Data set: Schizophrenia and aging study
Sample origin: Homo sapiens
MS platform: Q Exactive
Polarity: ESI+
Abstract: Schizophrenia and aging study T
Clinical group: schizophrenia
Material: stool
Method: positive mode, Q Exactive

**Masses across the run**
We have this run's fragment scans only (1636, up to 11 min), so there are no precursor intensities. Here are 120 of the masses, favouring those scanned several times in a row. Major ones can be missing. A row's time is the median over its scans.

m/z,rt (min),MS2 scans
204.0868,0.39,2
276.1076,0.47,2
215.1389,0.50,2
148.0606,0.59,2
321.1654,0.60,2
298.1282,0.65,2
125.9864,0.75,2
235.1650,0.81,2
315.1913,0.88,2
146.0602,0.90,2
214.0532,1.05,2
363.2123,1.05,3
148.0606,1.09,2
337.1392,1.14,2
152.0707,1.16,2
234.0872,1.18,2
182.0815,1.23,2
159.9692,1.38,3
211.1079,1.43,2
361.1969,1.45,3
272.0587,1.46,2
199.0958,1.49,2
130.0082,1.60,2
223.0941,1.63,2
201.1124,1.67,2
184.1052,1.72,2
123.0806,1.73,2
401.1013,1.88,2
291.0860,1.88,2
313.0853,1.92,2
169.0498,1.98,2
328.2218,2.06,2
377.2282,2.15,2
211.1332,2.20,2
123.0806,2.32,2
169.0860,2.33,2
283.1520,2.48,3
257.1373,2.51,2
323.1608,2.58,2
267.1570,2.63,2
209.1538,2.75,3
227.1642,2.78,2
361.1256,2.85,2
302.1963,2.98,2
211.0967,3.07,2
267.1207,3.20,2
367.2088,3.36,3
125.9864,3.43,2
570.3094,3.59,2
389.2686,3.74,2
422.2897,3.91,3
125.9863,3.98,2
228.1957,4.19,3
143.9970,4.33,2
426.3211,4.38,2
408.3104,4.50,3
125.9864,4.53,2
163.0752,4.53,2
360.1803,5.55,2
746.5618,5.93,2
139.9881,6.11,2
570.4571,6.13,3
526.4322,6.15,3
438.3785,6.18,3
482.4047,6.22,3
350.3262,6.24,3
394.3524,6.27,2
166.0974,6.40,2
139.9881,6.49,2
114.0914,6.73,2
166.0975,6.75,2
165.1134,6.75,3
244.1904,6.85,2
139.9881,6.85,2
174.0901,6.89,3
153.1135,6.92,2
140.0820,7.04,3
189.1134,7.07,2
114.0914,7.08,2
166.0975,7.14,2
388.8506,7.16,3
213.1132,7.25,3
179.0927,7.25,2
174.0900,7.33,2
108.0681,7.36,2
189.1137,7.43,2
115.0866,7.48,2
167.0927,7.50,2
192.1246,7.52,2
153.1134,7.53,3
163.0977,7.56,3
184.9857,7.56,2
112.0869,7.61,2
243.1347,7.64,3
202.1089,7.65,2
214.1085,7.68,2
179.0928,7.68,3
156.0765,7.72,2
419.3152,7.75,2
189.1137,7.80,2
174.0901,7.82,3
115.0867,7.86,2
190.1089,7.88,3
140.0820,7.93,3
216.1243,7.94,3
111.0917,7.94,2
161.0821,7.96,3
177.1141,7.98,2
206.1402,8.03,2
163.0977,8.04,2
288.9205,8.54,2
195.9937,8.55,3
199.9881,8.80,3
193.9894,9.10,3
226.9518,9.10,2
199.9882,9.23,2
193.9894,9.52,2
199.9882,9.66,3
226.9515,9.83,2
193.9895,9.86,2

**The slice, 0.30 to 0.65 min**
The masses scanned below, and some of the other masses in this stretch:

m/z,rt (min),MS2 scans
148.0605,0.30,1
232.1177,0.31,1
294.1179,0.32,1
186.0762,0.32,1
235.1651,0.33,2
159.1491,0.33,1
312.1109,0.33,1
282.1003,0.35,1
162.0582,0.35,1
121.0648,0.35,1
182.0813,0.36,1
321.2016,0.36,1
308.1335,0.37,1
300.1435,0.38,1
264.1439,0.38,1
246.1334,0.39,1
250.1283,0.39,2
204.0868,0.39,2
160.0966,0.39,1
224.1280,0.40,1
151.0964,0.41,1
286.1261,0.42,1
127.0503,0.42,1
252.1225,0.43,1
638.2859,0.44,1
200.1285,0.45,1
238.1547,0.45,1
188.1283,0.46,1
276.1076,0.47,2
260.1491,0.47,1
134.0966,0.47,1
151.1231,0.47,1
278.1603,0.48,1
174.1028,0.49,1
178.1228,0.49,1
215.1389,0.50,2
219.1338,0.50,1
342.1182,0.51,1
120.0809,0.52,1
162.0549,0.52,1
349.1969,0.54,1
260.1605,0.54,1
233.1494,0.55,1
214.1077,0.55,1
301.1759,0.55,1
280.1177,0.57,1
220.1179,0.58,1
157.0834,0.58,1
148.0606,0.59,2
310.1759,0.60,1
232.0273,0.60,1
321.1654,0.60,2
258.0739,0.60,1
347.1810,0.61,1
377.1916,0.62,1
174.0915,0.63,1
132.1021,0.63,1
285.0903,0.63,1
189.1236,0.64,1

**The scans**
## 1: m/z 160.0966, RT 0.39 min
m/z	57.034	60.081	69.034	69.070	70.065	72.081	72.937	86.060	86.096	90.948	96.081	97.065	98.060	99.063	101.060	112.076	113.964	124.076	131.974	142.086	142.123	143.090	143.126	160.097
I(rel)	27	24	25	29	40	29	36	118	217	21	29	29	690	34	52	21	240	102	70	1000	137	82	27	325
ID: C7H14NO3+; most likely C7H13NO3 as [M+H]+. No structure assigned. Class: Pyrrolidines.
Annotated peaks: 160.097 = precursor; 142.086 = C7H12NO2+; 124.076 = C7H10NO+; 101.060 = C5H9O2+; 98.060 = C5H8NO+; 86.096 = C5H12N+; 86.060 = C4H8NO+
Chance of each structure for C7H13NO3 [M+H]+: 19% 1-(2,3-dihydroxypropyl)pyrrolidin-2-one, O=C1CCCN1CC(O)CO (in silico); 81% other

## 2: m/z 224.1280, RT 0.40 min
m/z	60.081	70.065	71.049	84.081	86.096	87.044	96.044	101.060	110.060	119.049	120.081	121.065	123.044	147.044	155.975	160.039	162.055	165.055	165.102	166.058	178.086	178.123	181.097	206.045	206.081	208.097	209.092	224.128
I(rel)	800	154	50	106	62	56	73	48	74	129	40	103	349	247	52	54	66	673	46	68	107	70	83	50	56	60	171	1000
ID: Composition C12H18NO3+; not identified further.
Annotated peaks: 224.128 = precursor; 208.097 = C11H14NO3+; 178.123 = C11H16NO+; 178.086 = C10H12NO2+; 165.055 = C9H9O3+; 162.055 = C9H8NO2+; 147.044 = C9H7O2+; 123.044 = C7H7O2+; 121.065 = C8H9O+; 120.081 = C8H10N+; 119.049 = C8H7O+; 110.060 = C6H8NO+; 101.060 = C5H9O2+; 96.044 = C5H6NO+; 87.044 = C4H7O2+; 86.096 = C5H12N+; 84.081 = C5H10N+; 71.049 = C4H7O+; 70.065 = C4H8N+; 60.081 = C3H10N+

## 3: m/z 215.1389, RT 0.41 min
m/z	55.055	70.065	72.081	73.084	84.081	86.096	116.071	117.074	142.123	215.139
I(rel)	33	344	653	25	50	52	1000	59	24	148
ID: C10H18N2O3, seen as [M+H]+. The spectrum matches Valylproline, CC(C)C(N)C(=O)N1CCCC1C(=O)O (MSI level 2). Regioisomers cannot be ruled out by MS2. Compound class: Organic acids and derivatives > Carboxylic acids and derivatives.
Annotated peaks: 215.139 = precursor; 116.071 = C5H10NO2+ from *N1CCCC1C(=O)O; 86.096 = C5H12N+; 84.081 = C5H10N+; 72.081 = C4H10N+ valine immonium; 70.065 = C4H8N+ pyrrolinium (proline/pyrrolidine immonium); 55.055 = C4H7+

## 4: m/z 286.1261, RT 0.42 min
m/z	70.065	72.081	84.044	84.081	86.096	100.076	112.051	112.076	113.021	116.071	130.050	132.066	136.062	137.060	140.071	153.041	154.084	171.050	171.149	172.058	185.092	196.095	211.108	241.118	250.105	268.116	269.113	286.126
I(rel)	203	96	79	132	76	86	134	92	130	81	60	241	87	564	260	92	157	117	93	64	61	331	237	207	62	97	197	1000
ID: Composition C11H21NNaO6+; not identified further. This ion alone may not settle the call.
Annotated peaks: 286.126 = precursor; 268.116 = C11H19NNaO5+; 196.095 = C8H15NNaO3+; 172.058 = C5H11NNaO4+; 154.084 = C6H13NNaO2+; 140.071 = C7H10NO2+; 137.060 = C8H9O2+; 132.066 = C5H10NO3+; 130.050 = C5H8NO3+; 116.071 = C5H10NO2+; 113.021 = C3H6NaO3+; 112.076 = C6H10NO+; 100.076 = C5H10NO+; 86.096 = C5H12N+; 84.081 = C5H10N+; 84.044 = C4H6NO+; 72.081 = C4H10N+; 70.065 = C4H8N+

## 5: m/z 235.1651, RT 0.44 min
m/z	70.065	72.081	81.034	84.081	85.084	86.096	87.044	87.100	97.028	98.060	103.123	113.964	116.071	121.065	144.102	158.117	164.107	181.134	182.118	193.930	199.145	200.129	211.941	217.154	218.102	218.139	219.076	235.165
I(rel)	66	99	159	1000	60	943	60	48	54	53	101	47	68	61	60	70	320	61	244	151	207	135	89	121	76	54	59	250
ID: Composition C10H23N2O4+; not identified further. Class: Organooxygen compounds.
Annotated peaks: 235.165 = precursor; 218.139 = C10H20NO4+; 217.154 = C10H21N2O3+; 200.129 = C10H18NO3+; 199.145 = C10H19N2O2+; 182.118 = C10H16NO2+; 181.134 = C10H17N2O+; 164.107 = C10H14NO+; 158.117 = C8H16NO2+; 144.102 = C7H14NO2+; 121.065 = C8H9O+; 116.071 = C5H10NO2+; 103.123 = C5H15N2+; 98.060 = C5H8NO+; 97.028 = C5H5O2+; 87.044 = C4H7O2+; 86.096 = C5H12N+; 84.081 = C5H10N+; 81.034 = C5H5O+; 72.081 = C4H10N+; 70.065 = C4H8N+

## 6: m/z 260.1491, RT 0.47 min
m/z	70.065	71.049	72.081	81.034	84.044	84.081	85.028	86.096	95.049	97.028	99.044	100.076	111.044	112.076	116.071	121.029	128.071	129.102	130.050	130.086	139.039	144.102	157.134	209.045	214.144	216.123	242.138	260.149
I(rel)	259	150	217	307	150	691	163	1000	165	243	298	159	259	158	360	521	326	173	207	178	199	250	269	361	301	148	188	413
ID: C12H22NO5+; most likely C12H21NO5 as [M+H]+. No structure assigned.
Annotated peaks: 260.149 = precursor; 242.138 = C12H20NO4+; 216.123 = C10H18NO4+; 214.144 = C11H20NO3+; 144.102 = C7H14NO2+; 139.039 = C7H7O3+; 130.086 = C6H12NO2+; 130.050 = C5H8NO3+; 128.071 = C6H10NO2+; 121.029 = C7H5O2+; 116.071 = C5H10NO2+; 112.076 = C6H10NO+; 111.044 = C6H7O2+; 100.076 = C5H10NO+; 99.044 = C5H7O2+; 97.028 = C5H5O2+; 95.049 = C6H7O+; 86.096 = C5H12N+; 85.028 = C4H5O2+; 84.081 = C5H10N+; 84.044 = C4H6NO+; 81.034 = C5H5O+; 72.081 = C4H10N+; 71.049 = C4H7O+; 70.065 = C4H8N+

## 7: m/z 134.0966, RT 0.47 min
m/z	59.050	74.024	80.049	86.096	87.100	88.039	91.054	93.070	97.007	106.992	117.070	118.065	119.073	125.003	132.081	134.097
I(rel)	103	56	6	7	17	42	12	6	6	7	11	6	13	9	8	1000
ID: Ion formula probably C9H12N+. This ion alone may not settle the call.

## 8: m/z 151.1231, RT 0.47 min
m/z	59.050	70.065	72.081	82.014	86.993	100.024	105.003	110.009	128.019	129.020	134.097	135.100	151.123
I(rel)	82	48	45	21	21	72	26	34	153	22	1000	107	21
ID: Ion formula probably C9H15N2+. This spectrum alone may not be enough to confirm it.
Annotated peaks: 151.123 = precursor; 134.097 = C9H12N+; 72.081 = C4H10N+; 70.065 = C4H8N+

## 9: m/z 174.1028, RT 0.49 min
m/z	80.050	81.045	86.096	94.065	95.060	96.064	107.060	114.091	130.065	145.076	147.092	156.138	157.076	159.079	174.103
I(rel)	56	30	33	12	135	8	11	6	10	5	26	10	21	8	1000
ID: C10H12N3+; most likely C10H11N3 as [M+H]+. No structure assigned.
Annotated peaks: 174.103 = precursor; 157.076 = C10H9N2+; 147.092 = C9H11N2+; 130.065 = C9H8N+; 107.060 = C6H7N2+; 95.060 = C5H7N2+; 94.065 = C6H8N+; 81.045 = C4H5N2+; 80.050 = C5H6N+

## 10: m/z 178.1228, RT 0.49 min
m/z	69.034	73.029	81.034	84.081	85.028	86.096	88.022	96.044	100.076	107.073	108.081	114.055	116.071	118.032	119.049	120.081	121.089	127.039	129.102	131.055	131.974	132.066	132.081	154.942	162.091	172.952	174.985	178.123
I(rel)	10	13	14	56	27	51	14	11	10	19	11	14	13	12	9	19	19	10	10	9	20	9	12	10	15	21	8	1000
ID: Composition C11H16NO+; not identified further.
Annotated peaks: 178.123 = precursor; 162.091 = C10H12NO+; 132.081 = C9H10N+; 121.089 = C8H11N+•; 120.081 = C8H10N+; 119.049 = C8H7O+; 108.081 = C7H10N+; 107.073 = C7H9N+•; 100.076 = C5H10NO+; 96.044 = C5H6NO+; 86.096 = C5H12N+; 84.081 = C5H10N+; 81.034 = C5H5O+; 69.034 = C4H5O+

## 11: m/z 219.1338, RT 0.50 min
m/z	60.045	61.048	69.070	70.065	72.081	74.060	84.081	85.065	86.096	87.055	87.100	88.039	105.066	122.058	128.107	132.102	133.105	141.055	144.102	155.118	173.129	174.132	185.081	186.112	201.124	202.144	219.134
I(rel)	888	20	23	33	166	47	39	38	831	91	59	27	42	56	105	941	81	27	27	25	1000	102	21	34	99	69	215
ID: [M+H]+ of Serylleucine (C9H18N2O4); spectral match. CC(C)CC(NC(=O)C(N)CO)C(=O)O Alternative with the same formula: Ser-Ile (CCC(C)C(NC(=O)C(N)CO)C(=O)O). Class: Carboxylic acids and derivatives.
Annotated peaks: 219.134 = precursor; 201.124 = C9H17N2O3+; 173.129 = C8H17N2O2+; 155.118 = C8H15N2O+; 144.102 = C7H14NO2+; 132.102 = C6H14NO2+; 128.107 = C7H14NO+; 105.066 = C3H9N2O2+; 87.055 = C3H7N2O+; 86.096 = C5H12N+; 84.081 = C5H10N+; 74.060 = C3H8NO+; 72.081 = C4H10N+; 70.065 = C4H8N+; 69.070 = C5H9+; 60.045 = C2H6NO+

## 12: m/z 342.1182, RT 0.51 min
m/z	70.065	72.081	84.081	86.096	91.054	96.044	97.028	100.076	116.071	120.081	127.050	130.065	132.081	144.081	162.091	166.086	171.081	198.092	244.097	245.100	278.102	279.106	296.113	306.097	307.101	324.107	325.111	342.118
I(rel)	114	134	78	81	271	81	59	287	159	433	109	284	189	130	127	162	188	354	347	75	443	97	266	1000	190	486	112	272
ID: C15H20NO8+; most likely C15H19NO8 as [M+H]+. No structure assigned. Class: Carboxylic acids and derivatives.
Annotated peaks: 342.118 = precursor; 324.107 = C15H18NO7+; 306.097 = C15H16NO6+; 296.113 = C14H18NO6+; 278.102 = C14H16NO5+; 244.097 = C14H14NO3+; 198.092 = C13H12NO+; 171.081 = C12H11O+; 166.086 = C9H12NO2+; 162.091 = C10H12NO+; 144.081 = C10H10N+; 132.081 = C9H10N+; 130.065 = C9H8N+; 120.081 = C8H10N+; 116.071 = C5H10NO2+; 100.076 = C5H10NO+; 97.028 = C5H5O2+; 96.044 = C5H6NO+; 91.054 = C7H7+; 86.096 = C5H12N+; 84.081 = C5H10N+; 72.081 = C4H10N+; 70.065 = C4H8N+
Chance of each structure for C15H19NO8 [M+H]+: 13% O=C(O)C(Cc1ccccc1)NCC(=O)C(O)C(O)C(O)C(=O)O; 11% O=C(O)C(Cc1ccccc1)NC(=O)C1OC(O)C(O)C(O)C1O (in silico); 76% other

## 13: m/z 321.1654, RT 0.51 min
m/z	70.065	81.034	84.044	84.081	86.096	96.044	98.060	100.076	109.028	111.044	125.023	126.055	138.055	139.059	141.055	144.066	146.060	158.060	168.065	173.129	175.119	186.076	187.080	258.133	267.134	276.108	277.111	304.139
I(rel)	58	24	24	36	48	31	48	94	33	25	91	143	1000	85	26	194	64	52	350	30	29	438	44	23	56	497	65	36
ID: Composition C13H25N2O7+; not identified further. Class: Organooxygen compounds.
Annotated peaks: 276.108 = C11H18NO7+; 267.134 = C13H19N2O4+; 186.076 = C8H12NO4+; 168.065 = C8H10NO3+; 158.060 = C10H8NO+; 146.060 = C9H8NO+; 144.066 = C6H10NO3+; 138.055 = C7H8NO2+; 126.055 = C6H8NO2+; 125.023 = C6H5O3+; 100.076 = C5H10NO+; 98.060 = C5H8NO+; 86.096 = C5H12N+; 70.065 = C4H8N+

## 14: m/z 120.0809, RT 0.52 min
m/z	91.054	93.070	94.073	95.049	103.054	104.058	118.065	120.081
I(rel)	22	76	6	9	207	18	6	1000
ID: Composition C8H10N+; not identified further.
Annotated peaks: 120.081 = precursor; 103.054 = C8H7+; 93.070 = C7H9+; 91.054 = C7H7+

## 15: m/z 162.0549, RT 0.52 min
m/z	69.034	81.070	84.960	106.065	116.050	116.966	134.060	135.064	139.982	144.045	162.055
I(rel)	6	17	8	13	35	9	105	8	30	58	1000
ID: Composition C9H8NO2+; not identified further.
Annotated peaks: 162.055 = precursor; 144.045 = C9H6NO+; 134.060 = C8H8NO+; 116.050 = C8H6N+; 106.065 = C7H8N+; 69.034 = C4H5O+

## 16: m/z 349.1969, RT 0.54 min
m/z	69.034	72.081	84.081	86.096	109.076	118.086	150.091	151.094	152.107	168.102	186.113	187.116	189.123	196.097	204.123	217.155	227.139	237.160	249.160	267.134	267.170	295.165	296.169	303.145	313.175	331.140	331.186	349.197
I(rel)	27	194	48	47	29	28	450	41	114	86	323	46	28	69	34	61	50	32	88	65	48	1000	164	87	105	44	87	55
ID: C15H29N2O7+; most likely C15H28N2O7 as [M+H]+. No structure assigned. Class: Carboxylic acids and derivatives.
Annotated peaks: 349.197 = precursor; 331.186 = C15H27N2O6+; 313.175 = C15H25N2O5+; 303.145 = C14H23O7+; 295.165 = C15H23N2O4+; 267.170 = C14H23N2O3+; 267.134 = C13H19N2O4+; 249.160 = C14H21N2O2+; 227.139 = C11H19N2O3+; 217.155 = C10H21N2O3+; 186.113 = C9H16NO3+; 168.102 = C9H14NO2+; 152.107 = C9H14NO+; 150.091 = C9H12NO+; 86.096 = C5H12N+; 84.081 = C5H10N+; 72.081 = C4H10N+

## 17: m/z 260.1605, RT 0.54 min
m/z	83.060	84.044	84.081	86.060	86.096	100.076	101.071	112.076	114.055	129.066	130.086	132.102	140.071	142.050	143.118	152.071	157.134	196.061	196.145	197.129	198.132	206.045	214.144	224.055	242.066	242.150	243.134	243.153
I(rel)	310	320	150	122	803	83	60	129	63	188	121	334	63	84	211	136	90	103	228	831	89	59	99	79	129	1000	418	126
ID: C11H22N3O4+; most likely C11H21N3O4 as [M+H]+. No structure assigned. Class: Carboxylic acids and derivatives.
Annotated peaks: 243.134 = C11H19N2O4+; 242.150 = C11H20N3O3+; 197.129 = C10H17N2O2+; 196.145 = C10H18N3O+; 157.134 = C8H17N2O+; 152.071 = C8H10NO2+; 143.118 = C7H15N2O+; 142.050 = C6H8NO3+; 140.071 = C7H10NO2+; 132.102 = C6H14NO2+; 130.086 = C6H12NO2+; 129.066 = C5H9N2O2+; 114.055 = C5H8NO2+; 112.076 = C6H10NO+; 101.071 = C4H9N2O+; 100.076 = C5H10NO+; 86.096 = C5H12N+; 86.060 = C4H8NO+; 84.081 = C5H10N+; 84.044 = C4H6NO+; 83.060 = C4H7N2+
Chance of each structure for C11H21N3O4 [M+H]+: 10% Gln-Ile, CCC(C)C(NC(=O)C(N)CCC(N)=O)C(=O)O; 6% Gln-Leu, CC(C)CC(NC(=O)C(N)CCC(N)=O)C(=O)O; 84% other

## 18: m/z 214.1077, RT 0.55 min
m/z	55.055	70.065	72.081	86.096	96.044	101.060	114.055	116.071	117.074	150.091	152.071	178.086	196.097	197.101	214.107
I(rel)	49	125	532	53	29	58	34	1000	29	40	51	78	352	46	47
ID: Composition C10H16NO4+; not identified further.
Annotated peaks: 214.107 = precursor; 196.097 = C10H14NO3+; 178.086 = C10H12NO2+; 152.071 = C8H10NO2+; 116.071 = C5H10NO2+; 101.060 = C5H9O2+; 86.096 = C5H12N+; 72.081 = C4H10N+; 70.065 = C4H8N+; 55.055 = C4H7+

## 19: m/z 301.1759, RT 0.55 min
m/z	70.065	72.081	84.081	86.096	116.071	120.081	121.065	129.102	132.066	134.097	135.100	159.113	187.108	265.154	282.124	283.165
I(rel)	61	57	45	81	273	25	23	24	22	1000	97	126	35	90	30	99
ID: Ion formula probably C14H25N2O5+.
Annotated peaks: 283.165 = C14H23N2O4+; 265.154 = C14H21N2O3+; 159.113 = C7H15N2O2+; 134.097 = C9H12N+; 116.071 = C5H10NO2+; 86.096 = C5H12N+; 84.081 = C5H10N+; 72.081 = C4H10N+; 70.065 = C4H8N+

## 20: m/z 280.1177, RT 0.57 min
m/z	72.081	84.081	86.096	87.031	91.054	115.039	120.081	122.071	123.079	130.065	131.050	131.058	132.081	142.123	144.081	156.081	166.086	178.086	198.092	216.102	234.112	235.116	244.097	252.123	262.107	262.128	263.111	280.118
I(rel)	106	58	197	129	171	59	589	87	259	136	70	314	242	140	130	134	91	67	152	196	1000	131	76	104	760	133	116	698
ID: Composition C14H18NO5+; not identified further. Class: Carboxylic acids and derivatives.
Annotated peaks: 280.118 = precursor; 262.107 = C14H16NO4+; 252.123 = C13H18NO4+; 244.097 = C14H14NO3+; 234.112 = C13H16NO3+; 216.102 = C13H14NO2+; 198.092 = C13H12NO+; 178.086 = C10H12NO2+; 166.086 = C9H12NO2+; 156.081 = C11H10N+; 144.081 = C10H10N+; 132.081 = C9H10N+; 131.050 = C9H7O+; 130.065 = C9H8N+; 120.081 = C8H10N+; 115.039 = C5H7O3+; 91.054 = C7H7+; 86.096 = C5H12N+; 84.081 = C5H10N+; 72.081 = C4H10N+

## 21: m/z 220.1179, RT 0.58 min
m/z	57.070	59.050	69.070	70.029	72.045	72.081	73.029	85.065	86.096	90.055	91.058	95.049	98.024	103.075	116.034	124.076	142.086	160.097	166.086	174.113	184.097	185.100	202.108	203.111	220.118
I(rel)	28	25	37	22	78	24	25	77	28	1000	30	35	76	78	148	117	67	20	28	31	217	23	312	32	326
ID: Level 2: pantothenic acid | C9H17NO5 | [M+H]+ | CC(C)(CO)C(O)C(=O)NCCC(=O)O Isomers are not excluded. (Organic oxygen compounds / Organooxygen compounds).
Annotated peaks: 220.118 = precursor; 202.108 = C9H16NO4+; 184.097 = C9H14NO3+; 174.113 = C8H16NO3+; 166.086 = C9H12NO2+; 160.097 = C7H14NO3+ from *CNC(=O)C(O)C(C)(C)CO; 142.086 = C7H12NO2+; 124.076 = C7H10NO+; 116.034 = C4H6NO3+ from *C(=O)NCCC(=O)O; 103.075 = C5H11O2+ from *C(O)C(C)(C)CO; 98.024 = C4H4NO2+; 95.049 = C6H7O+; 90.055 = C3H8NO2+; 86.096 = C5H12N+; 85.065 = C5H9O+; 73.029 = C3H5O2+; 72.045 = C3H6NO+; 70.029 = C3H4NO+; 69.070 = C5H9+; 59.050 = C3H7O+; 57.070 = C4H9+

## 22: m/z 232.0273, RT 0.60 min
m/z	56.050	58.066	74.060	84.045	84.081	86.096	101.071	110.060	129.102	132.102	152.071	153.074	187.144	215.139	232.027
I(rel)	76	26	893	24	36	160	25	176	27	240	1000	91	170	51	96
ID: [M+H]+ of C8H9NO5S, probably Paracetamol sulfate, CC(=O)Nc1ccc(OS(=O)(=O)O)cc1.

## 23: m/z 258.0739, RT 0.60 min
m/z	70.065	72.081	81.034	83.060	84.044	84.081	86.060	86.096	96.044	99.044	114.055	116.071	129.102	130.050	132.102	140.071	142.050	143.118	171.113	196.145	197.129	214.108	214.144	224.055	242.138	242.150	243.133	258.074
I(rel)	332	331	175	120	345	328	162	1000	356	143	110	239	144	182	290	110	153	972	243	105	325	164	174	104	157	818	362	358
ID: Appears at about the same time as scan 21, and together they fit one molecule, C9H17NO5, as [M+H]+ there and [M+K]+ here. From this scan alone: Ion formula probably C12H13NNaO4+. This ion alone may not settle the call.

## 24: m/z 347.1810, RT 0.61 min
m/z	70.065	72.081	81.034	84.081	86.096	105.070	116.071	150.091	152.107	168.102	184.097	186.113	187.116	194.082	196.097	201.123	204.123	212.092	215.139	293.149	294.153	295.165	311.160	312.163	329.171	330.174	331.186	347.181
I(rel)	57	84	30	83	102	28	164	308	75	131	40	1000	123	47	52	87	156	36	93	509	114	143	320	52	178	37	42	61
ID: C15H27N2O7+; most likely C15H26N2O7 as [M+H]+. No structure assigned. Class: Carboxylic acids and derivatives.
Annotated peaks: 347.181 = precursor; 329.171 = C15H25N2O6+; 311.160 = C15H23N2O5+; 293.149 = C15H21N2O4+; 215.139 = C10H19N2O3+; 204.123 = C9H18NO4+; 201.123 = C9H17N2O3+; 196.097 = C10H14NO3+; 186.113 = C9H16NO3+; 184.097 = C9H14NO3+; 168.102 = C9H14NO2+; 152.107 = C9H14NO+; 150.091 = C9H12NO+; 116.071 = C5H10NO2+; 86.096 = C5H12N+; 84.081 = C5H10N+; 72.081 = C4H10N+; 70.065 = C4H8N+

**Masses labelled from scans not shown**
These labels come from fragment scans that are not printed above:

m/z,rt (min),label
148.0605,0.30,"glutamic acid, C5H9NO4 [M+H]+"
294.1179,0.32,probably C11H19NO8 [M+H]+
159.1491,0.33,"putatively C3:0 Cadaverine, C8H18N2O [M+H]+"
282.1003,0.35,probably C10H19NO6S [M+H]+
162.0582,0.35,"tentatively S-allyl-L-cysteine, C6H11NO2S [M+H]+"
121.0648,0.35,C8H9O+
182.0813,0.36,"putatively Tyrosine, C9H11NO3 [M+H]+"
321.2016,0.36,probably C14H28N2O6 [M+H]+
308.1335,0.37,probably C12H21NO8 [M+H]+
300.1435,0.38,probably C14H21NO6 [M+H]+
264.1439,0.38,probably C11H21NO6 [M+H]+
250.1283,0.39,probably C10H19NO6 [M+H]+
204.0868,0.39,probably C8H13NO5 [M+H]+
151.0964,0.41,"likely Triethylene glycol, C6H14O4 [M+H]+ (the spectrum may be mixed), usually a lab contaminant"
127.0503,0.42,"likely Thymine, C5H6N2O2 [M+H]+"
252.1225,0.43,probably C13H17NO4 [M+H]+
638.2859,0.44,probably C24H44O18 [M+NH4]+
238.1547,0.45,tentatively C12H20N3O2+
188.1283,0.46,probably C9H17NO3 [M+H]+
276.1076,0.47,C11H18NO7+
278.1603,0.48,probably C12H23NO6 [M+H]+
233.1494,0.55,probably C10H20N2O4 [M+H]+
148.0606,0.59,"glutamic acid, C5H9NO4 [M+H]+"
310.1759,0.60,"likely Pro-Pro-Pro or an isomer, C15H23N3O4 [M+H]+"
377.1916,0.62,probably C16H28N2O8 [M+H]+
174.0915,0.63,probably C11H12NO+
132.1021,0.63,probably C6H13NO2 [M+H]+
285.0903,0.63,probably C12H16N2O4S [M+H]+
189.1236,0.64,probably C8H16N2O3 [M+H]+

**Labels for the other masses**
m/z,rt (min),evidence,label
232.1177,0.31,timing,probably [M+H-H2O]+ of the molecule that gives 250.1283 (C10H19NO6)
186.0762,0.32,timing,probably [M+H-H2O]+ of the molecule that gives 204.0868 (C8H13NO5)
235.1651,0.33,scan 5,C10H23N2O4+
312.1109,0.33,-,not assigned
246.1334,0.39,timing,probably [M+H-H2O]+ of the molecule that gives 264.1439 (C11H21NO6)
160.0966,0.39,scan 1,probably C7H13NO3 [M+H]+
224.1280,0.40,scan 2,C12H18NO3+
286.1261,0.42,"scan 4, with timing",probably [M+Na]+ of the molecule that gives 264.1439 (C11H21NO6)
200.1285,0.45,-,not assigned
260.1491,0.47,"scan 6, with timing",probably [M+H-H2O]+ of the molecule that gives 278.1603 (C12H23NO6)
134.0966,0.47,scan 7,tentatively C9H12N+
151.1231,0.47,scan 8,tentatively C9H15N2+
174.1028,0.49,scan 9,probably C10H11N3 [M+H]+
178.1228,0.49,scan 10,C11H16NO+
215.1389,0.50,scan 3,"putatively Valylproline, C10H18N2O3 [M+H]+"
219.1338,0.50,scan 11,"putatively Serylleucine or an isomer, C9H18N2O4 [M+H]+"
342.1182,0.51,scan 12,probably C15H19NO8 [M+H]+
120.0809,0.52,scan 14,C8H10N+
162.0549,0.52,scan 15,C9H8NO2+
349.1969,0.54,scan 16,probably C15H28N2O7 [M+H]+
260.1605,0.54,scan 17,probably C11H21N3O4 [M+H]+
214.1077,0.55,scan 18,C10H16NO4+
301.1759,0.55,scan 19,tentatively C14H25N2O5+
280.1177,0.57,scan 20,C14H18NO5+
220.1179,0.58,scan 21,"putatively pantothenic acid, C9H17NO5 [M+H]+"
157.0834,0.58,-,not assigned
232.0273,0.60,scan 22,"likely Paracetamol sulfate, C8H9NO5S [M+H]+"
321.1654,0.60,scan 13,C13H25N2O7+
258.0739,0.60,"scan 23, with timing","tentatively C12H13NNaO4+, though it may just be [M+K]+ of the molecule that gives 220.1179 (putatively pantothenic acid)"
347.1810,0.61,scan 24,probably C15H26N2O7 [M+H]+

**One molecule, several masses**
- At 0.38 min, 3 masses probably come from one molecule, C11H21NO6: 264.1439 [M+H]+, 286.1261 [M+Na]+ and 246.1334 [M+H-H2O]+.
- At 0.39 min, 2 masses probably come from one molecule, C10H19NO6: 250.1283 [M+H]+ and 232.1177 [M+H-H2O]+.
- At 0.39 min, 2 masses probably come from one molecule, C8H13NO5: 204.0868 [M+H]+ and 186.0762 [M+H-H2O]+.
- At 0.48 min, 2 masses probably come from one molecule, C12H23NO6: 278.1603 [M+H]+ and 260.1491 [M+H-H2O]+.